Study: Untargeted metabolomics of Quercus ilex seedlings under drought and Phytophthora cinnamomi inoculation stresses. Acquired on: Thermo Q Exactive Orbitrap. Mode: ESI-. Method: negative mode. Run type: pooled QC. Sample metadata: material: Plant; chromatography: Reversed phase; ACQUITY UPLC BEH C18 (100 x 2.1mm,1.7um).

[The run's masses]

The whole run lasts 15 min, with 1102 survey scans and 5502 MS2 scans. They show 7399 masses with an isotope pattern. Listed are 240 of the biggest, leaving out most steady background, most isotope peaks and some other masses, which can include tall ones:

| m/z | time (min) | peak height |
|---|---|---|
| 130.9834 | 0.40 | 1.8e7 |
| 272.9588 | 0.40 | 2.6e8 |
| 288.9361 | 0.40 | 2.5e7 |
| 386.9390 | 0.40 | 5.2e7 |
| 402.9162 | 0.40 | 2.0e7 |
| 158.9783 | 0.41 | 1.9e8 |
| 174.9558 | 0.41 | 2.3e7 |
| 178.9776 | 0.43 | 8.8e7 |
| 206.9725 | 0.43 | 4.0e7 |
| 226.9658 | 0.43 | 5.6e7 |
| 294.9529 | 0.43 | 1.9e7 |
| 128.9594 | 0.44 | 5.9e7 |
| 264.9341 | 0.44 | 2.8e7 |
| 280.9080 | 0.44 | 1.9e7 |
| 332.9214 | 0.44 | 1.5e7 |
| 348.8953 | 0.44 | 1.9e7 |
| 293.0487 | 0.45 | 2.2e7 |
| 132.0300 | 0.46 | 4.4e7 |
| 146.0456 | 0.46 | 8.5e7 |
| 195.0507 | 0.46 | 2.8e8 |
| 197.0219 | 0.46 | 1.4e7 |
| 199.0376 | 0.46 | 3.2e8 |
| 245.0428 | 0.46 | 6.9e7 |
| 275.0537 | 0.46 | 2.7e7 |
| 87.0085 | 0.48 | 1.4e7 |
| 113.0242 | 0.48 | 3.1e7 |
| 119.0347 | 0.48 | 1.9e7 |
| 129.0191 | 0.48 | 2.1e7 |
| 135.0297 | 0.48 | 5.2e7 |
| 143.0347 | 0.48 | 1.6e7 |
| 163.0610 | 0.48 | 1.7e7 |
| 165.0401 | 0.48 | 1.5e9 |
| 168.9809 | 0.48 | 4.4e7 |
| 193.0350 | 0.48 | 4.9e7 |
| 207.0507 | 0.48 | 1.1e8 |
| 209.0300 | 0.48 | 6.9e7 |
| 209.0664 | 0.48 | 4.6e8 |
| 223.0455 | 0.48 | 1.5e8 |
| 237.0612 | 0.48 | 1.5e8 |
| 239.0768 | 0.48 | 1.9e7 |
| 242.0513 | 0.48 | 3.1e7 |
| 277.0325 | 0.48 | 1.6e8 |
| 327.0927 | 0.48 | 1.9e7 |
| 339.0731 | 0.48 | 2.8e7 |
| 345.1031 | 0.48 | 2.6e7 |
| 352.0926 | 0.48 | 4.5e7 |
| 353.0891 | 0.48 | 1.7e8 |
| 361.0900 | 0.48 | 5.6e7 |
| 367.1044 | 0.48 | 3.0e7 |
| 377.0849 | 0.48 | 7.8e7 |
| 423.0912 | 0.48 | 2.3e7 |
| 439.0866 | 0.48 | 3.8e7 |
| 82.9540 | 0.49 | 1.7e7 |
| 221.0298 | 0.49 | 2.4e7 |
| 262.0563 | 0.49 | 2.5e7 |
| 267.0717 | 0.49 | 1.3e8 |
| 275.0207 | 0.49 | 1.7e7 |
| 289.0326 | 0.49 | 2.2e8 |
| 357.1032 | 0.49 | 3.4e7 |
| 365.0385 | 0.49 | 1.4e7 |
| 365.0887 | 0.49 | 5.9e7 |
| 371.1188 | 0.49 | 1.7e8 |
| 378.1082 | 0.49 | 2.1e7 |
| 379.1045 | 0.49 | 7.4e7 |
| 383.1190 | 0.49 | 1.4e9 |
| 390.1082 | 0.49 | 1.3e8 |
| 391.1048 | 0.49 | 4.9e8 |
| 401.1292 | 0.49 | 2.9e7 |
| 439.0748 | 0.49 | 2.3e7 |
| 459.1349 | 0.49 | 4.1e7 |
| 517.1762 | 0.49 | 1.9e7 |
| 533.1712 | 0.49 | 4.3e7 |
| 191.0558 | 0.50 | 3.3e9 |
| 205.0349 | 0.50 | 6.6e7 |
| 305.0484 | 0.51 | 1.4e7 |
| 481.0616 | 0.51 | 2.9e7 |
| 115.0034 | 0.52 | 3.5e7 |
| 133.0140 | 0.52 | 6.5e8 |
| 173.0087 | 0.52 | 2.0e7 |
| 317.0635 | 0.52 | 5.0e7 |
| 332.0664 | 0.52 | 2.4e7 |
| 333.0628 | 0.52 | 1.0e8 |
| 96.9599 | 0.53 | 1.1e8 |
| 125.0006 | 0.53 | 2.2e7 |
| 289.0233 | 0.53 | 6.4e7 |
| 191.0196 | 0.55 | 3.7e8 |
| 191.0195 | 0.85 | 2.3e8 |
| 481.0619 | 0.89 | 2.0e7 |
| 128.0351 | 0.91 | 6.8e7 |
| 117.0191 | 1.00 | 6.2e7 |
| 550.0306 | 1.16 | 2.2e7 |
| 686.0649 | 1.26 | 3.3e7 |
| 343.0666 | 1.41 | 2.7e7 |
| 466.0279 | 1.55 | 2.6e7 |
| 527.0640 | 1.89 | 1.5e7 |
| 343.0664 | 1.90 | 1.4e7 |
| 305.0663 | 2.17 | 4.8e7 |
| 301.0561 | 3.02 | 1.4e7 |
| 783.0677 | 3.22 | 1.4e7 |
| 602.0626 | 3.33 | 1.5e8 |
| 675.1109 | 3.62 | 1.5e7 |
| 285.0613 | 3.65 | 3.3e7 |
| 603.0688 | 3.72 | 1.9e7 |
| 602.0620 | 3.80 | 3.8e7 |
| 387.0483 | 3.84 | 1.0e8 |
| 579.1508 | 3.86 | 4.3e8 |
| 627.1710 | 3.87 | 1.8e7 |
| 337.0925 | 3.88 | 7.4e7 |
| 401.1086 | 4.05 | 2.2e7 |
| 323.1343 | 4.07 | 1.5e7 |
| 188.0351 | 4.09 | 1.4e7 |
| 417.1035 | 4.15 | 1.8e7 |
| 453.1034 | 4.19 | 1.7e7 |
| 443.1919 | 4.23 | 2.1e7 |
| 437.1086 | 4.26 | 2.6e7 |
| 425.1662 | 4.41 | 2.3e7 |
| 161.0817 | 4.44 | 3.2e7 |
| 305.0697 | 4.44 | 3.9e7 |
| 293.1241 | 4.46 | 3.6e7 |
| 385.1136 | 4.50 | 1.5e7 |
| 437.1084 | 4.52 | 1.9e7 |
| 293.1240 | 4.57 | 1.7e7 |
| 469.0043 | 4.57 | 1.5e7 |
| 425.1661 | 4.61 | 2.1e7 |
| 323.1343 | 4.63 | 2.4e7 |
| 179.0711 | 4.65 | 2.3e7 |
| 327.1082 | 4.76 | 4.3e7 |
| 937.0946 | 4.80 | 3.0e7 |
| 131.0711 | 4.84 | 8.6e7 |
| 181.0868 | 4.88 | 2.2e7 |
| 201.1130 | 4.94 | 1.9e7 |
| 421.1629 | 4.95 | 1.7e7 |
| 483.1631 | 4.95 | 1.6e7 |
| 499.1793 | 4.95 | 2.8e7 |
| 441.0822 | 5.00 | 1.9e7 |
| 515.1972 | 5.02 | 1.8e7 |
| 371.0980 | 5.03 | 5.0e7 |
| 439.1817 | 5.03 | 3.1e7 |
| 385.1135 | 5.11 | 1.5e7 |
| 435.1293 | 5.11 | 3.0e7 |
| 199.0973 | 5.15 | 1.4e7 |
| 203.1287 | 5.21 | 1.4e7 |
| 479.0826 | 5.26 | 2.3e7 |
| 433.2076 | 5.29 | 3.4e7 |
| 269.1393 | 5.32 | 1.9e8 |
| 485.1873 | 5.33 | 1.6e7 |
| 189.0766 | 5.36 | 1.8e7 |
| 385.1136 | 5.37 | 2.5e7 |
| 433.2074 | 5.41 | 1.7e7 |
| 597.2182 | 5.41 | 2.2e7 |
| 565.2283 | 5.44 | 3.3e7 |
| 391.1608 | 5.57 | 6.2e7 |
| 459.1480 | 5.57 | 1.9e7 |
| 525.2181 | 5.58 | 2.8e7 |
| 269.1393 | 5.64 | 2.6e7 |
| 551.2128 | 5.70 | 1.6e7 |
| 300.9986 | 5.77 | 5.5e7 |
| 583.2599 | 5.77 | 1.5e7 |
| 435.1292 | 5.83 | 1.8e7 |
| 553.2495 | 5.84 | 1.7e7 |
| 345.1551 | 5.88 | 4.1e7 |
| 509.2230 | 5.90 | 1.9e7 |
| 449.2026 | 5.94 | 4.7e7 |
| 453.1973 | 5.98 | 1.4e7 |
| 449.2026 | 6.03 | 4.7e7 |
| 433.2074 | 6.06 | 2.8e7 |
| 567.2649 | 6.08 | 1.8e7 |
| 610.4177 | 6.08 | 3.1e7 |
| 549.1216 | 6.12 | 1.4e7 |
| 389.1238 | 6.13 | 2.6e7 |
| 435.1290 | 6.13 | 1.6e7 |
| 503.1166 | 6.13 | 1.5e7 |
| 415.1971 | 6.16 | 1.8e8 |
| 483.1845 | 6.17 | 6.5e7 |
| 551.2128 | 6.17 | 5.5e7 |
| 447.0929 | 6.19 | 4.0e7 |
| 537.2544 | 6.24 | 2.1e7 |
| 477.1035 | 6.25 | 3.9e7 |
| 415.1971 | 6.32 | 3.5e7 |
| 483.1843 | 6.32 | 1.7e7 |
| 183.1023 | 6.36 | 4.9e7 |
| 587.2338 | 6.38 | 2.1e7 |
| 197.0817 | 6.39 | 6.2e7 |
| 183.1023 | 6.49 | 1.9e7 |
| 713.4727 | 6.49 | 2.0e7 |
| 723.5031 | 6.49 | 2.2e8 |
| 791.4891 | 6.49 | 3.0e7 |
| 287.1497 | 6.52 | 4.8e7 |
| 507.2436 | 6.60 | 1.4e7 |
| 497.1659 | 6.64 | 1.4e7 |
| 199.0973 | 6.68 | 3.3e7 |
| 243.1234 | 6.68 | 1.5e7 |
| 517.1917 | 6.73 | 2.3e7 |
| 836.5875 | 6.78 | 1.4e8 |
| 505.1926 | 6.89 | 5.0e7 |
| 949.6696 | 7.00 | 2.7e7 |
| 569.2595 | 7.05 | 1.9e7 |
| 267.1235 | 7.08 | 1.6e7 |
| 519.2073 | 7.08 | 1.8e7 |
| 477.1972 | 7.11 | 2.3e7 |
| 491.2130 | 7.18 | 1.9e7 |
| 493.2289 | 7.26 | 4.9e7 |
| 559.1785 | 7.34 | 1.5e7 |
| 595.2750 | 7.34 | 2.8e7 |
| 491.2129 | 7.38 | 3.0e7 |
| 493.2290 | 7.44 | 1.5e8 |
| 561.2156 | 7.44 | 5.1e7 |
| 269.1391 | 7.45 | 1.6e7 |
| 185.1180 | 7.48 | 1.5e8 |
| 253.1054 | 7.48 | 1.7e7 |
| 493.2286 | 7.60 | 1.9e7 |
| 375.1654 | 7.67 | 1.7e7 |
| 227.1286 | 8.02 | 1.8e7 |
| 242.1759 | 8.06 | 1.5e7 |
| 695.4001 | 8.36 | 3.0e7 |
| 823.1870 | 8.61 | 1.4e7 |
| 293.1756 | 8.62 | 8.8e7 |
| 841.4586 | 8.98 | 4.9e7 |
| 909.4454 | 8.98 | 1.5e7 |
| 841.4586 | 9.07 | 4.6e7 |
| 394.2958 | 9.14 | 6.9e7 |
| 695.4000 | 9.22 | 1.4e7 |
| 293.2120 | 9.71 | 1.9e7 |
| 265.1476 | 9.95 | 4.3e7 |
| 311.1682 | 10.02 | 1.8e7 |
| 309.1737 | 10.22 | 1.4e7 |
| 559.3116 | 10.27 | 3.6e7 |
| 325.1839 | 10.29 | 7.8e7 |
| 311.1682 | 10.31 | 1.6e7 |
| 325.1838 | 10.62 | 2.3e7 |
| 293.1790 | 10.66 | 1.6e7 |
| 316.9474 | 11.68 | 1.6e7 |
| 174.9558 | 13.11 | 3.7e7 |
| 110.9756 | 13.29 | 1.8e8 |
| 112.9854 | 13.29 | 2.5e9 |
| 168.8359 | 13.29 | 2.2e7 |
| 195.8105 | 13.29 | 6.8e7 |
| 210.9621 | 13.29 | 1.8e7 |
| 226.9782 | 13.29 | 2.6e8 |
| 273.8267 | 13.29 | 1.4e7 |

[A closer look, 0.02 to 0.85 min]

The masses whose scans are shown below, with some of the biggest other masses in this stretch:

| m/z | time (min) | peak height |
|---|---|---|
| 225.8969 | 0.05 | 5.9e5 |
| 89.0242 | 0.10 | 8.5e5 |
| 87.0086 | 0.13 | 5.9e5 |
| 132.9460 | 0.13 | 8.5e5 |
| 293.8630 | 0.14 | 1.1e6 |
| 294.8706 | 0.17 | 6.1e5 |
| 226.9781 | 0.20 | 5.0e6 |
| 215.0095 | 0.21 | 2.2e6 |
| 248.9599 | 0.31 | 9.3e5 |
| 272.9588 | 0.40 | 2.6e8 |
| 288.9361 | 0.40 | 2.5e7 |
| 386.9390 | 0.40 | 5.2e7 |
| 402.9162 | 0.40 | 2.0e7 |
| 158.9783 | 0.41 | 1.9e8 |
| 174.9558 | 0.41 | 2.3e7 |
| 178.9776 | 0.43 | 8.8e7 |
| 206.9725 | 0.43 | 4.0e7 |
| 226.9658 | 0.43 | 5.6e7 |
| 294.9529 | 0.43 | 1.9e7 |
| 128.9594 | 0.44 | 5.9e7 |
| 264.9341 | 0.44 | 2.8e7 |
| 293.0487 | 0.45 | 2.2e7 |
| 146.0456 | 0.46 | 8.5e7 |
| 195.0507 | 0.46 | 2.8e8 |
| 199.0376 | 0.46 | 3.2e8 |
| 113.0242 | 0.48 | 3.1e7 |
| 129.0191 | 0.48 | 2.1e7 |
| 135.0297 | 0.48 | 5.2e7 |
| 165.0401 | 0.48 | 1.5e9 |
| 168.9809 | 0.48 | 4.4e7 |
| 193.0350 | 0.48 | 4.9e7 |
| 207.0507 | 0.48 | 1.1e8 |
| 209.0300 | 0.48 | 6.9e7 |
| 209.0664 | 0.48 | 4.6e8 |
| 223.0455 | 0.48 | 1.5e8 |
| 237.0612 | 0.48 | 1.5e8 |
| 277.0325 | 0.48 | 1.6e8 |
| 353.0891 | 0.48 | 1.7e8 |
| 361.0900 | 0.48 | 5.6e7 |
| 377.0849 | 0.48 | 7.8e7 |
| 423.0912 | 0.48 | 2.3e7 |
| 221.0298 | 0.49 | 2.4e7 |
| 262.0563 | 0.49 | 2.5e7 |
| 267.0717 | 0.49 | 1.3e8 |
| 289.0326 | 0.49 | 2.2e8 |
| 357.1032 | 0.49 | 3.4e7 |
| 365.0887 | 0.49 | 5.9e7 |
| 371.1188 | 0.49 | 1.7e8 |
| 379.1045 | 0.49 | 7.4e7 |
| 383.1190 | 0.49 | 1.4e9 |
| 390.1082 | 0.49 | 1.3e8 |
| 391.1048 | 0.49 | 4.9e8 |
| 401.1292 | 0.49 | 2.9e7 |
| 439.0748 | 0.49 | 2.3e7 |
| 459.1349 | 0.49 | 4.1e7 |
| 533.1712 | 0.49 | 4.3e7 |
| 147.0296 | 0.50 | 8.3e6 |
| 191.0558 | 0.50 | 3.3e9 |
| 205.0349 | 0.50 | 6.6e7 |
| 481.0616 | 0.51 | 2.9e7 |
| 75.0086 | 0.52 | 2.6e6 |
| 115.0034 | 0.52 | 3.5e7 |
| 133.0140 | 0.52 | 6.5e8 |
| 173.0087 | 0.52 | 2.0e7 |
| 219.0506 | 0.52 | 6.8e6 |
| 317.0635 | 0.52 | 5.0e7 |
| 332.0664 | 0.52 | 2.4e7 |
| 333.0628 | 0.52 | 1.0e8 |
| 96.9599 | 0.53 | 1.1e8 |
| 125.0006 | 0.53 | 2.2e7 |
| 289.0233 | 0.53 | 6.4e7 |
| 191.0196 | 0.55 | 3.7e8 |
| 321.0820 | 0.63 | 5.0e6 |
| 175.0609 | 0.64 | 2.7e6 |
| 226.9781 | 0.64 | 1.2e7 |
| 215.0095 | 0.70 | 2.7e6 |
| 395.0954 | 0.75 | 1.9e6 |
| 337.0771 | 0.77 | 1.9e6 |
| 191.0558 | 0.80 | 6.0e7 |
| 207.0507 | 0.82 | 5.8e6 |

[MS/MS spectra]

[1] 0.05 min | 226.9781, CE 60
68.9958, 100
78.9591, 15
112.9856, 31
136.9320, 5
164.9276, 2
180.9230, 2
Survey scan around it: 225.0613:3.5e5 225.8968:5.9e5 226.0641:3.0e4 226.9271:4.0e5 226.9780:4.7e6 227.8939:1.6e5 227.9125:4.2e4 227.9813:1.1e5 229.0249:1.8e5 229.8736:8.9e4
Composition C4HF6O4-; not identified further. (p = 0.98).
Peaks: 68.9958: CF3- (C3HF3O4 lost); 112.9856: C2F3O2- (C2HF3O2 lost)

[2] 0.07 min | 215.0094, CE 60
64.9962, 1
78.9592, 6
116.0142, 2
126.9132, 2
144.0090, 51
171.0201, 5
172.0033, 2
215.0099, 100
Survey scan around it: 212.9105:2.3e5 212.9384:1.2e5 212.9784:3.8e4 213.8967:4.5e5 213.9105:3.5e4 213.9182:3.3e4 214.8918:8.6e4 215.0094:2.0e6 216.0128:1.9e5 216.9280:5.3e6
C10H3N2O4-; most likely C10H4N2O4 as [M-H]-. No structure assigned. (p = 0.99).
Chance of each structure for C10H4N2O4 [M-H]-: pyrrolo[3,4-f]isoindole-1,3,5,7-tetrone, O=c1[nH]c(=O)c2cc3c(=O)[nH]c(=O)c3cc12 (49%); pyrrolo[3,4-e]isoindole-1,3,6,8-tetrone, O=c1[nH]c(=O)c2c1ccc1c(=O)[nH]c(=O)c12 (11%); 3,5-diiminofuro[3,4-f][2]benzofuran-1,7-dione, N=c1oc(=O)c2cc3c(=O)oc(=N)c3cc12 (4%); none of these (36%)

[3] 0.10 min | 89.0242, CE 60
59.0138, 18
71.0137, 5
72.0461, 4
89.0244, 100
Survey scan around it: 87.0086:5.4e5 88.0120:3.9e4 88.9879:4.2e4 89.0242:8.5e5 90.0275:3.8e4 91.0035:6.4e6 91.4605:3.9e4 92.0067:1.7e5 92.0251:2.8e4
Composition C3H5O3-; not identified further. May be an in-source fragment. (p = 1.00).
Peaks: 59.0138: C2H3O2- (CH2O lost); 71.0137: C3H3O2- (H2O lost); 89.0244: C3H5O3- (precursor)

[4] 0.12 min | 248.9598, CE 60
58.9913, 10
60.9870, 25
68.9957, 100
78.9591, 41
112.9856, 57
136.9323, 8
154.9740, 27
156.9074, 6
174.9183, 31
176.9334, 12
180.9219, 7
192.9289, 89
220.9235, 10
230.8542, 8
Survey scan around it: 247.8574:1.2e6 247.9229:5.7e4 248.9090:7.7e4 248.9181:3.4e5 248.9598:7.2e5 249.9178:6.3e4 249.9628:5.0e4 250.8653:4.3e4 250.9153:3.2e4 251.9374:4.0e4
Composition C4F6NaO4-; not identified further. This ion alone may not settle the call. (p = 0.93).
Peaks: 68.9957: CF3- (C3F3NaO4 lost); 112.9856: C2F3O2- (C2F3NaO2 lost); 154.9740: C2F4NaO2- (C2F2O2 lost)

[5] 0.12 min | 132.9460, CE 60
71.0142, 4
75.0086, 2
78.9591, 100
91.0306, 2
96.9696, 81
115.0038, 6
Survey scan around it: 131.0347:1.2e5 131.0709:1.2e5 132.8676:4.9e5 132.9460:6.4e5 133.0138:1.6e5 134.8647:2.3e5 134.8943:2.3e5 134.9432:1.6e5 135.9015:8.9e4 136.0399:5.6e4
Losses from the precursor: HCl to 96.9696. The spectrum may be mixed.

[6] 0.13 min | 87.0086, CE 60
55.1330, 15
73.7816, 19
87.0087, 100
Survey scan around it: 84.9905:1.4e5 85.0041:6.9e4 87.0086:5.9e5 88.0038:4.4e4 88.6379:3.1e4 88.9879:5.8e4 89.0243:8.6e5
Composition C3H3O3-; not identified further. May be an in-source fragment.

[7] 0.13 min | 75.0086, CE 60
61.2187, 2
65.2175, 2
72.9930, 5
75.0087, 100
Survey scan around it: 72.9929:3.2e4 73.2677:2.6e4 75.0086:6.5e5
Composition C2H3O3-; not identified further. A better scan would help confirm this.

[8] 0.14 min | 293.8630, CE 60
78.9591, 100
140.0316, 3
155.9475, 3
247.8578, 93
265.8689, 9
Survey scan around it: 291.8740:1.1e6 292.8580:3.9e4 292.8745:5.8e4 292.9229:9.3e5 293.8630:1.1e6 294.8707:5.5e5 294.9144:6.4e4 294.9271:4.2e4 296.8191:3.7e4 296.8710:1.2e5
Reads as inorganic or metal-containing ion. (p = 0.80)

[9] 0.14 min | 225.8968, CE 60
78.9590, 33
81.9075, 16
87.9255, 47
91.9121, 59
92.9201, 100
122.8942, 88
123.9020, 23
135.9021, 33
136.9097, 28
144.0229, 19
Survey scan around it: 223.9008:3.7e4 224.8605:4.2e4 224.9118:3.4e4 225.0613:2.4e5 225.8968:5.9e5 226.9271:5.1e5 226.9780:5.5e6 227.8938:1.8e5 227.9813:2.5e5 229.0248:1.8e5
Reads as inorganic or metal-containing ion. (p = 0.80)

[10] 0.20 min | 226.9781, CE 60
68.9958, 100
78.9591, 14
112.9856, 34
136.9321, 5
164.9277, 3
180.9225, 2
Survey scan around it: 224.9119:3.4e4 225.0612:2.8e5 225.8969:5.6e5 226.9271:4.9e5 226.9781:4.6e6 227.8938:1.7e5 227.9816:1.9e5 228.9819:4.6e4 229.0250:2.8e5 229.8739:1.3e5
Composition C4HF6O4-; not identified further. (p = 0.98).
Peaks: 68.9958: CF3- (C3HF3O4 lost); 112.9856: C2F3O2- (C2HF3O2 lost)

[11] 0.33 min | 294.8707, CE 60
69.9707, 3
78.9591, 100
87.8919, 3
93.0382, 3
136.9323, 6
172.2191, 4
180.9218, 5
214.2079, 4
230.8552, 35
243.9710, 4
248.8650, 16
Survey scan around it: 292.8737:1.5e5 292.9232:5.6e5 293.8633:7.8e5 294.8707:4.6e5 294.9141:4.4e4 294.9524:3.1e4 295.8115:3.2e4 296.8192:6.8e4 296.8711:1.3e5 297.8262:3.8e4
Reads as inorganic or metal-containing ion. (p = 0.80)

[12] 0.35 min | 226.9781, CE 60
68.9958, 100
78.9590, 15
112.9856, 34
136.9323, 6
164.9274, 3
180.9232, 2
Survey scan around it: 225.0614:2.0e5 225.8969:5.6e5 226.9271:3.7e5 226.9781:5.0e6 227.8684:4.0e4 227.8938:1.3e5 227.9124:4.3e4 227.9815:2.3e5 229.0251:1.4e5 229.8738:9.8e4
Composition C4HF6O4-; not identified further. (p = 0.98).
Peaks: 68.9958: CF3- (C3HF3O4 lost); 112.9856: C2F3O2- (C2HF3O2 lost)

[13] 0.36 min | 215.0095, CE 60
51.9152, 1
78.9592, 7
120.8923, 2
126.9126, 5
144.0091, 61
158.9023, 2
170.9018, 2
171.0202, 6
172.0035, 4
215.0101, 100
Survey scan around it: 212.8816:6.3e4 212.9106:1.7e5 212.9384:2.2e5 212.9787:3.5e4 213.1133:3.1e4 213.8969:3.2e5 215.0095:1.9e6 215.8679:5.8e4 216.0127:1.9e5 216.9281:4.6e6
C10H3N2O4-; most likely C10H4N2O4 as [M-H]-. No structure assigned. (p = 0.98).
Chance of each structure for C10H4N2O4 [M-H]-: pyrrolo[3,4-f]isoindole-1,3,5,7-tetrone, O=c1[nH]c(=O)c2cc3c(=O)[nH]c(=O)c3cc12 (49%); pyrrolo[3,4-e]isoindole-1,3,6,8-tetrone, O=c1[nH]c(=O)c2c1ccc1c(=O)[nH]c(=O)c12 (11%); 3,5-diiminofuro[3,4-f][2]benzofuran-1,7-dione, N=c1oc(=O)c2cc3c(=O)oc(=N)c3cc12 (4%); none of these (36%)

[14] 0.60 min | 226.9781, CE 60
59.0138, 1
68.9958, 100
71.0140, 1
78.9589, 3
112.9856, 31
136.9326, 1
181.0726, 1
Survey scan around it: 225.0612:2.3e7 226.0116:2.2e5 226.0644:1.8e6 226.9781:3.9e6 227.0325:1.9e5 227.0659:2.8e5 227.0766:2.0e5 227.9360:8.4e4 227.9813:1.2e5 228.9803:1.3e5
Composition C4HF6O4-; not identified further. (p = 0.98). Likely class: Carboxylic acids and derivatives.
Peaks: 68.9958: CF3- (C3HF3O4 lost); 112.9856: C2F3O2- (C2HF3O2 lost)

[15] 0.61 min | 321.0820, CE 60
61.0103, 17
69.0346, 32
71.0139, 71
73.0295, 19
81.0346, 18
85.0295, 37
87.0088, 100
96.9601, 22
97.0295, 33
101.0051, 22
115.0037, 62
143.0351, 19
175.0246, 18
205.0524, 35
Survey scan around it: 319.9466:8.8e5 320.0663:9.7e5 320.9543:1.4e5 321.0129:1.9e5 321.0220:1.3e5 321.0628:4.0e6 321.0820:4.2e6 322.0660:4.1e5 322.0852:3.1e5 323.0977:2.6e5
C12H17O10-; most likely C12H18O10 as [M-H]-. No structure assigned. (p = 0.87) The spectrum may be mixed.
Peaks: 69.0346: C4H5O-; 71.0139: C3H3O2-; 73.0295: C3H5O2-; 81.0346: C5H5O-; 85.0295: C4H5O2-; 87.0088: C3H3O3-; 97.0295: C5H5O2-; 115.0037: C4H3O4-; 143.0351: C6H7O4- (C6H10O6 lost); 175.0246: C6H7O6- (C6H10O4 lost)

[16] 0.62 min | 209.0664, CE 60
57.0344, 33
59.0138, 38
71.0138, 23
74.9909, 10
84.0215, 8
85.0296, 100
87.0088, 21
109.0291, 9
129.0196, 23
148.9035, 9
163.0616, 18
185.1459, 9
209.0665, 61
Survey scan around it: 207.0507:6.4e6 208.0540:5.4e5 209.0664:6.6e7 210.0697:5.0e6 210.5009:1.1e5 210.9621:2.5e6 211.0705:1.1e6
Composition C7H13O7-; not identified further. (p = 1.00).
Peaks: 57.0344: C3H5O- (C4H8O6 lost); 59.0138: C2H3O2- (C5H10O5 lost); 71.0138: C3H3O2- (C4H10O5 lost); 85.0296: C4H5O2- (C3H8O5 lost); 87.0088: C3H3O3- (C4H10O4 lost); 109.0291: C6H5O2-; 129.0196: C5H5O4-; 163.0616: C6H11O5- (CH2O2 lost); 209.0665: C7H13O7- (precursor)

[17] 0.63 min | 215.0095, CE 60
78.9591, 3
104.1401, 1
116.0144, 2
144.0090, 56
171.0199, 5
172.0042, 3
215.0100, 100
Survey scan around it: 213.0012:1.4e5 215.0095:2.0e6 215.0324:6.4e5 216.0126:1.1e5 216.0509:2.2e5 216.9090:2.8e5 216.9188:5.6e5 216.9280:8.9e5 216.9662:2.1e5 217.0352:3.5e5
C10H3N2O4-; most likely C10H4N2O4 as [M-H]-. No structure assigned. (p = 0.99).
Chance of each structure for C10H4N2O4 [M-H]-: pyrrolo[3,4-f]isoindole-1,3,5,7-tetrone, O=c1[nH]c(=O)c2cc3c(=O)[nH]c(=O)c3cc12 (49%); pyrrolo[3,4-e]isoindole-1,3,6,8-tetrone, O=c1[nH]c(=O)c2c1ccc1c(=O)[nH]c(=O)c12 (11%); 3,5-diiminofuro[3,4-f][2]benzofuran-1,7-dione, N=c1oc(=O)c2cc3c(=O)oc(=N)c3cc12 (4%); none of these (36%)

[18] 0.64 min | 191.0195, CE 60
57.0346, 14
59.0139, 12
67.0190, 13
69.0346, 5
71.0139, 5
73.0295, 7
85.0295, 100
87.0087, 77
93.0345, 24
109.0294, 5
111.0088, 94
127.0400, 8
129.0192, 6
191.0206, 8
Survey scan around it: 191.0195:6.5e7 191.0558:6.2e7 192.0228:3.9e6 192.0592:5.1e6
Level 2: Citric acid | C6H8O7 | [M-H]- | O=C(O)CC(O)(CC(=O)O)C(=O)O.
Peaks: 57.0346: C3H5O- (C3H2O6 lost); 59.0139: C2H3O2- acetate or sugar cross-ring ion; 67.0190: C4H3O- (C2H4O6 lost); 85.0295: C4H5O2- (C2H2O5 lost); 87.0087: C3H3O3- (C3H4O4 lost); 111.0088: C5H3O3- (CH4O4 lost); 129.0192: C5H5O4- (CH2O3 lost); 191.0206: C6H7O7- (precursor)

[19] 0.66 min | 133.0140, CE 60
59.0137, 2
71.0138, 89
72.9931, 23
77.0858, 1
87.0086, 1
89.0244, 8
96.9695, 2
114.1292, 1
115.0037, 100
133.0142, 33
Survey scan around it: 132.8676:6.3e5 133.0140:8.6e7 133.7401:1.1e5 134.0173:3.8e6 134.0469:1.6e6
Composition C4H5O5-; not identified further. (p = 1.00).
Peaks: 71.0138: C3H3O2- (CH2O3 lost); 72.9931: C2HO3- (C2H4O2 lost); 89.0244: C3H5O3- (CO2 lost); 115.0037: C4H3O4- (H2O lost); 133.0142: C4H5O5- (precursor)

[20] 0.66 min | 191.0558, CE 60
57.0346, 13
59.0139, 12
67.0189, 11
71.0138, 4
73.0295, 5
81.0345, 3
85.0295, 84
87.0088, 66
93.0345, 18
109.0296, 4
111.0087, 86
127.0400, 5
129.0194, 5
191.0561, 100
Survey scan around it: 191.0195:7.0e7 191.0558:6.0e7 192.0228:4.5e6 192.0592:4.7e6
Composition C7H11O6-; not identified further. May be an in-source fragment. (p = 1.00).
Peaks: 57.0346: C3H5O- (C4H6O5 lost); 59.0139: C2H3O2- (C5H8O4 lost); 67.0189: C4H3O- (C3H8O5 lost); 71.0138: C3H3O2- (C4H8O4 lost); 73.0295: C3H5O2- (C4H6O4 lost); 85.0295: C4H5O2- (C3H6O4 lost); 87.0088: C3H3O3- (C4H8O3 lost); 93.0345: C6H5O-; 109.0296: C6H5O2-; 111.0087: C5H3O3-; 127.0400: C6H7O3- (CH2O2 + H2O lost); 129.0194: C5H5O4- (C2H6O2 lost); 191.0561: C7H11O6- (precursor)

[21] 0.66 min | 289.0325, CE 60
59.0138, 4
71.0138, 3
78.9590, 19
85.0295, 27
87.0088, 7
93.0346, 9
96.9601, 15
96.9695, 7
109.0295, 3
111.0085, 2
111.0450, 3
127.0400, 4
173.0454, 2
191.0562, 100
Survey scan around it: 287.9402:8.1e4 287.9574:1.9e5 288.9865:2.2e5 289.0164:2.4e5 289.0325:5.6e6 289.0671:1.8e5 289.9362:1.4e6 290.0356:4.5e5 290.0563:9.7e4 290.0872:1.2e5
C7H14O10P-; most likely C7H15O10P as [M-H]-. No structure assigned. (p = 0.86).
Chance of each structure for C7H15O10P [M-H]-: O=C(O)C(O)CC(O)C(O)C(O)COP(=O)(O)O (in silico) (7%); CC(O)(C(=O)O)C(O)C(O)C(O)COP(=O)(O)O (in silico) (5%); none of these (88%)
Peaks: 59.0138: C2H3O2-; 78.9590: O3P-; 85.0295: C4H5O2-; 87.0088: C3H3O3-; 93.0346: C6H5O-; 96.9695: H2O4P- (C7H12O6 lost); 127.0400: C6H7O3-; 191.0562: C7H11O6- (H3PO4 lost)

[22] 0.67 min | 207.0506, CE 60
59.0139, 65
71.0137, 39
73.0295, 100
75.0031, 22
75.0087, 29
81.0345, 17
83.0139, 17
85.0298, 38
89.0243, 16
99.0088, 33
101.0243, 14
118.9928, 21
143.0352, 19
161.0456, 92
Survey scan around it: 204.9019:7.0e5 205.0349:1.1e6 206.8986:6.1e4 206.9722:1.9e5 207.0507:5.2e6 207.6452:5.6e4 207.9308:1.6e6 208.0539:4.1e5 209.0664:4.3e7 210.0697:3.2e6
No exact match. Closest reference: Ribono-1,4-lactone, O=C1OC(CO)C(O)C1O ([M+HCOO]- 193.0354), shifted by +14.0157 (+CH2). Likely C6H10O5, observed as [M+HCOO]-. The link is tentative.
Peaks: 59.0139: C2H3O2- (C5H8O5 lost); 71.0137: C3H3O2- (C4H8O5 lost); 73.0295: C3H5O2- (C4H6O5 lost); 75.0087: C2H3O3- (C5H8O4 lost); 81.0345: C5H5O- (C2H6O6 lost); 83.0139: C4H3O2- (C3H8O5 lost); 85.0298: C4H5O2- (C3H6O5 lost); 89.0243: C3H5O3- (C4H6O4 lost); 99.0088: C4H3O3- (C3H8O4 lost); 101.0243: C4H5O3- (C3H6O4 lost); 143.0352: C6H7O4- (CH2O2 + H2O lost); 161.0456: C6H9O5- (CH2O2 lost)

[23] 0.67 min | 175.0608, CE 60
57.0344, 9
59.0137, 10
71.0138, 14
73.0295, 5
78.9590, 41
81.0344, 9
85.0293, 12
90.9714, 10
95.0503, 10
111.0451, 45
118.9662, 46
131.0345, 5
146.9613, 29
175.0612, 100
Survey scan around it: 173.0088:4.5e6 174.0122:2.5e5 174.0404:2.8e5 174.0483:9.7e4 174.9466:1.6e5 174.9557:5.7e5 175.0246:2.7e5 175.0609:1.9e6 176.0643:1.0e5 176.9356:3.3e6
Ion formula probably C7H11O5-.

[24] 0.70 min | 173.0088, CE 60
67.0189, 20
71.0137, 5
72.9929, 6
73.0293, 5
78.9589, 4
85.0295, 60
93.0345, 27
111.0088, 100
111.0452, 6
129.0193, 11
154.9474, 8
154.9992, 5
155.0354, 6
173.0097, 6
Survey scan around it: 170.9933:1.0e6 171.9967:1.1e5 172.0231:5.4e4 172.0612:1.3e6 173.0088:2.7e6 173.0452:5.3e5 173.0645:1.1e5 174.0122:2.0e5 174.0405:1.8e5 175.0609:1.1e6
Comes out with scan 18, and the two masses fit one molecule, C6H8O7, as [M-H]- there and [M-H-H2O]- here. That would make the ion C6H5O6-.
Peaks: 67.0189: C4H3O- (C2H2O5 lost); 71.0137: C3H3O2- (C3H2O4 lost); 72.9929: C2HO3- (C4H4O3 lost); 73.0293: C3H5O2- (C3O4 lost); 85.0295: C4H5O2- (C2O4 lost); 111.0088: C5H3O3- (CH2O3 lost); 129.0193: C5H5O4- (CO2 lost); 173.0097: C6H5O6- (precursor)

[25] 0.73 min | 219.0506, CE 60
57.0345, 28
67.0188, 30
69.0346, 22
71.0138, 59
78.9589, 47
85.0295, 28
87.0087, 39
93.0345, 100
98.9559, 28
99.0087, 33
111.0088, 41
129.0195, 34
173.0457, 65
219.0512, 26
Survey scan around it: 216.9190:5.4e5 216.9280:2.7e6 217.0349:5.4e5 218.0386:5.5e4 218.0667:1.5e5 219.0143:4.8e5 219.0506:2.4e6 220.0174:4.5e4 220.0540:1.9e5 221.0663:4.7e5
Composition C8H11O7-; not identified further. (p = 1.00).
Peaks: 57.0345: C3H5O- (C5H6O6 lost); 67.0188: C4H3O- (C4H8O6 lost); 69.0346: C4H5O- (C4H6O6 lost); 71.0138: C3H3O2- (C5H8O5 lost); 85.0295: C4H5O2- (C4H6O5 lost); 87.0087: C3H3O3- (C5H8O4 lost); 93.0345: C6H5O- (C2H6O6 lost); 99.0087: C4H3O3- (C4H8O4 lost); 111.0088: C5H3O3- (C3H8O4 lost); 129.0195: C5H5O4- (C3H6O3 lost); 173.0457: C7H9O5- (CH2O2 lost); 219.0512: C8H11O7- (precursor)

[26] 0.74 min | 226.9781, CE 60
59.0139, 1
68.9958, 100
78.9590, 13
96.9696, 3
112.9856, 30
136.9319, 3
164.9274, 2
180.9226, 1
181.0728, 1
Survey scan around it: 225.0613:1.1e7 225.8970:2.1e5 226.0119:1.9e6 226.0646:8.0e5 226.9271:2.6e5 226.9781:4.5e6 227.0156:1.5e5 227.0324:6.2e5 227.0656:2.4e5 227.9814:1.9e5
Composition C4HF6O4-; not identified further. (p = 0.98). Likely class: Carboxylic acids and derivatives.
Peaks: 68.9958: CF3- (C3HF3O4 lost); 112.9856: C2F3O2- (C2HF3O2 lost)

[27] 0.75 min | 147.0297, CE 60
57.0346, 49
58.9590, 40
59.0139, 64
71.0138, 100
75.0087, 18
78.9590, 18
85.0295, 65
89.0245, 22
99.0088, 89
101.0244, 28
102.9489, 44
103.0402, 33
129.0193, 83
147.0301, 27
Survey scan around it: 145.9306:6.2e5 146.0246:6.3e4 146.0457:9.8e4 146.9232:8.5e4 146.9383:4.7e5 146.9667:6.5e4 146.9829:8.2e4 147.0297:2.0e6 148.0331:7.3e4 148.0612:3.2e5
Composition C5H7O5-; not identified further. May be an in-source fragment. (p = 1.00).
Peaks: 57.0346: C3H5O- (C2H2O4 lost); 59.0139: C2H3O2- (C3H4O3 lost); 71.0138: C3H3O2- (C2H4O3 lost); 75.0087: C2H3O3- (C3H4O2 lost); 85.0295: C4H5O2- (CH2O3 lost); 89.0245: C3H5O3- (C2H2O2 lost); 99.0088: C4H3O3- (CH4O2 lost); 101.0244: C4H5O3- (CH2O2 lost); 103.0402: C4H7O3- (CO2 lost); 129.0193: C5H5O4- (H2O lost); 147.0301: C5H7O5- (precursor)

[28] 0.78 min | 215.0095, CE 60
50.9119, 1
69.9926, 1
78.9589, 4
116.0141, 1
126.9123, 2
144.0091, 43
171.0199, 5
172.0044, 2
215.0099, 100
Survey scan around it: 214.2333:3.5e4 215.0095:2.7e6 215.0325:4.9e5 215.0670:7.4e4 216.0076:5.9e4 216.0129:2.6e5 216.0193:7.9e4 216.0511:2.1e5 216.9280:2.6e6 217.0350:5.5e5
C10H3N2O4-; most likely C10H4N2O4 as [M-H]-. No structure assigned. (p = 0.99).
Chance of each structure for C10H4N2O4 [M-H]-: pyrrolo[3,4-f]isoindole-1,3,5,7-tetrone, O=c1[nH]c(=O)c2cc3c(=O)[nH]c(=O)c3cc12 (49%); pyrrolo[3,4-e]isoindole-1,3,6,8-tetrone, O=c1[nH]c(=O)c2c1ccc1c(=O)[nH]c(=O)c12 (11%); 3,5-diiminofuro[3,4-f][2]benzofuran-1,7-dione, N=c1oc(=O)c2cc3c(=O)oc(=N)c3cc12 (4%); none of these (36%)

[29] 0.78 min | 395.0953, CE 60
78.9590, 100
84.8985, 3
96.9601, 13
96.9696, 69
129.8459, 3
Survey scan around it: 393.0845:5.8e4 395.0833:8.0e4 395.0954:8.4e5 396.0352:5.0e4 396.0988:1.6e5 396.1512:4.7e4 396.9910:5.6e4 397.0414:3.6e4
Candidate ion formulas, none certain: C11H24O13P-, score 0.64. The first would be C11H25O13P as [M-H]-. Assuming C11H24O13P-: peaks explained: 96.9696 H2O4P-, 78.9590 O3P-.

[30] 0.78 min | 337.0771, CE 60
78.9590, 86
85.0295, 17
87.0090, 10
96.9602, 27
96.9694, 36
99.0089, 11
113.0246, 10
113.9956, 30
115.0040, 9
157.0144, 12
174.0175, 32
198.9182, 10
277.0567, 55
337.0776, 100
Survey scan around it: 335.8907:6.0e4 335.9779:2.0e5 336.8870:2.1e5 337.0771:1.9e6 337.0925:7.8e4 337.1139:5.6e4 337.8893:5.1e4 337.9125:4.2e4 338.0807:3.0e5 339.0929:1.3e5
Ion formula probably C12H17O11-. This spectrum alone may not be enough to confirm it. (p = 0.80).
Peaks: 85.0295: C4H5O2-; 87.0090: C3H3O3-; 99.0089: C4H3O3-; 113.0246: C5H5O3-; 113.9956: C4H2O4-•; 115.0040: C4H3O4-; 157.0144: C6H5O5- (C6H12O6 lost); 174.0175: C6H6O6-•; 277.0567: C10H13O9- (C2H4O2 lost); 337.0776: C12H17O11- (precursor)

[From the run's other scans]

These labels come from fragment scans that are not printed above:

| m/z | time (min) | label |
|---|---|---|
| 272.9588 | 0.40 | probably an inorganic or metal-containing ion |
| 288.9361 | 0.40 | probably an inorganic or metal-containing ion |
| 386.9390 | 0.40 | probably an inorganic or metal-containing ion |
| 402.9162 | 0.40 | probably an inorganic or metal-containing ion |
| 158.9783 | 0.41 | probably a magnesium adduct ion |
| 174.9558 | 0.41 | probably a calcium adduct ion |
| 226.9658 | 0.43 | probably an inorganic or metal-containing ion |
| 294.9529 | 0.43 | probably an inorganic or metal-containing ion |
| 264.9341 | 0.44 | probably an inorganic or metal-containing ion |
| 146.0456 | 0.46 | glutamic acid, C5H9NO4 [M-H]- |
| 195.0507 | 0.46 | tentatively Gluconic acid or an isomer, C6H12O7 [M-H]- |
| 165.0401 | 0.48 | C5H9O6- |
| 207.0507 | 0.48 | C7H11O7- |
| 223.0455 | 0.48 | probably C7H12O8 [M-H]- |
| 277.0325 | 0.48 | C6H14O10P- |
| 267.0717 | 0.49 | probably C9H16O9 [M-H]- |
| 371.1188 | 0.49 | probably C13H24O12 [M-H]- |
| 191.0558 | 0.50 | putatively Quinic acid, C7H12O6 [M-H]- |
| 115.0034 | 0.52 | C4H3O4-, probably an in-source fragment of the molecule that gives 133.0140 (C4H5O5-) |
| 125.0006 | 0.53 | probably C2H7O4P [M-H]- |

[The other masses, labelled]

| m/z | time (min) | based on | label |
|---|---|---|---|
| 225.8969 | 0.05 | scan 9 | probably an inorganic or metal-containing ion |
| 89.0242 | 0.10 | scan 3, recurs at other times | C3H5O3- (perhaps background, or a peak's tail) |
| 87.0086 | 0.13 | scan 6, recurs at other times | probably C3H3O3- (perhaps background, or a peak's tail) |
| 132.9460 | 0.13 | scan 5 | unknown |
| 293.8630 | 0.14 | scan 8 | probably an inorganic or metal-containing ion |
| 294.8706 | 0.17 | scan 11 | probably an inorganic or metal-containing ion |
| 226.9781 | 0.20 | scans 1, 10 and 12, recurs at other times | C4HF6O4- (perhaps background, or a peak's tail) |
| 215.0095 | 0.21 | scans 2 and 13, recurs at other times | probably C10H4N2O4 [M-H]- (perhaps background, or a peak's tail) |
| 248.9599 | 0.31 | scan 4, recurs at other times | probably C4F6NaO4- (perhaps background, or a peak's tail) |
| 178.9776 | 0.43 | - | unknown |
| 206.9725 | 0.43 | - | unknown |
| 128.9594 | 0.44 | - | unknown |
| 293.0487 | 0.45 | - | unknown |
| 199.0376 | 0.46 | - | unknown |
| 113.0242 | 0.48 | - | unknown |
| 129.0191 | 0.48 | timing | probably an in-source fragment of the molecule that gives 209.0664 (C7H13O7-) |
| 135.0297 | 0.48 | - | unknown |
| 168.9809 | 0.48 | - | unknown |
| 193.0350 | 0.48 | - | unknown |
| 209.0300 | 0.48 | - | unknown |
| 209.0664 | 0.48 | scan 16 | C7H13O7- |
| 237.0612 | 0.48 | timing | probably [M+HCOO]- of the molecule that gives 191.0558 (putatively Quinic acid) |
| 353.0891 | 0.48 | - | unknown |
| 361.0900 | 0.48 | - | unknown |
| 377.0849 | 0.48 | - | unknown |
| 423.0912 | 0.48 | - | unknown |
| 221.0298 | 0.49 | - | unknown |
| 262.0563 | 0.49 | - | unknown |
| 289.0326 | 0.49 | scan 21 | probably C7H15O10P [M-H]- |
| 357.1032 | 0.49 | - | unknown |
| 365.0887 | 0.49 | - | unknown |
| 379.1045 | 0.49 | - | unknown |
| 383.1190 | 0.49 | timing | probably [2M-H]- of the molecule that gives 191.0558 (putatively Quinic acid) |
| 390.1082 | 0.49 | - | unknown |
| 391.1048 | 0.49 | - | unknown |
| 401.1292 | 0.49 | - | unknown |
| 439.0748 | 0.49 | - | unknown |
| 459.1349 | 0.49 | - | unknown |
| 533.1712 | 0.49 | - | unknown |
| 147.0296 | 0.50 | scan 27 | C5H7O5- |
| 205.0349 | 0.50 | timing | probably [M-H-H2O]- of the molecule that gives 223.0455 (C7H12O8) |
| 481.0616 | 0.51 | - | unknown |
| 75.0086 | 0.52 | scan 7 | probably C2H3O3- |
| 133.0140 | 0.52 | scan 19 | C4H5O5- |
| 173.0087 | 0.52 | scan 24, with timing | probably [M-H-H2O]- of the molecule that gives 191.0196 (putatively Citric acid) |
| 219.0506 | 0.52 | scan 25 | C8H11O7- |
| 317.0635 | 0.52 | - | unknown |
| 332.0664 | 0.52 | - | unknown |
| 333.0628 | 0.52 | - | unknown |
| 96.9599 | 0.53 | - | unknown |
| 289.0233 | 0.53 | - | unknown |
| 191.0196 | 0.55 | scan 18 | putatively Citric acid, C6H8O7 [M-H]- |
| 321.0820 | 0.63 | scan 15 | probably C12H18O10 [M-H]- (the spectrum may be mixed) |
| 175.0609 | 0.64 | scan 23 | tentatively C7H11O5- |
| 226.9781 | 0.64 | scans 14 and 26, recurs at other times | C4HF6O4- (perhaps background, or a peak's tail) |
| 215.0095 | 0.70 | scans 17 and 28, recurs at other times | probably C10H4N2O4 [M-H]- (perhaps background, or a peak's tail) |
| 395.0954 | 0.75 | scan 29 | unknown |
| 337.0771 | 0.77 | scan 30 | tentatively C12H17O11- |
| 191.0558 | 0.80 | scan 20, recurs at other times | C7H11O6- (perhaps background, or a peak's tail) |
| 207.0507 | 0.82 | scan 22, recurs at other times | probably C6H10O5 [M+HCOO]- (perhaps background, or a peak's tail) |

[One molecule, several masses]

- At 0.48 min, 2 masses probably come from one molecule, C7H12O8: 223.0455 [M-H]- and 205.0349 [M-H-H2O]-.
- At 0.50 min, 3 masses probably come from one molecule, putatively Quinic acid (C7H12O6): 191.0558 [M-H]-, 237.0612 [M+HCOO]- and 383.1190 [2M-H]-.
- At 0.55 min, 2 masses probably come from one molecule, putatively Citric acid (C6H8O7): 191.0196 [M-H]- and 173.0087 [M-H-H2O]-.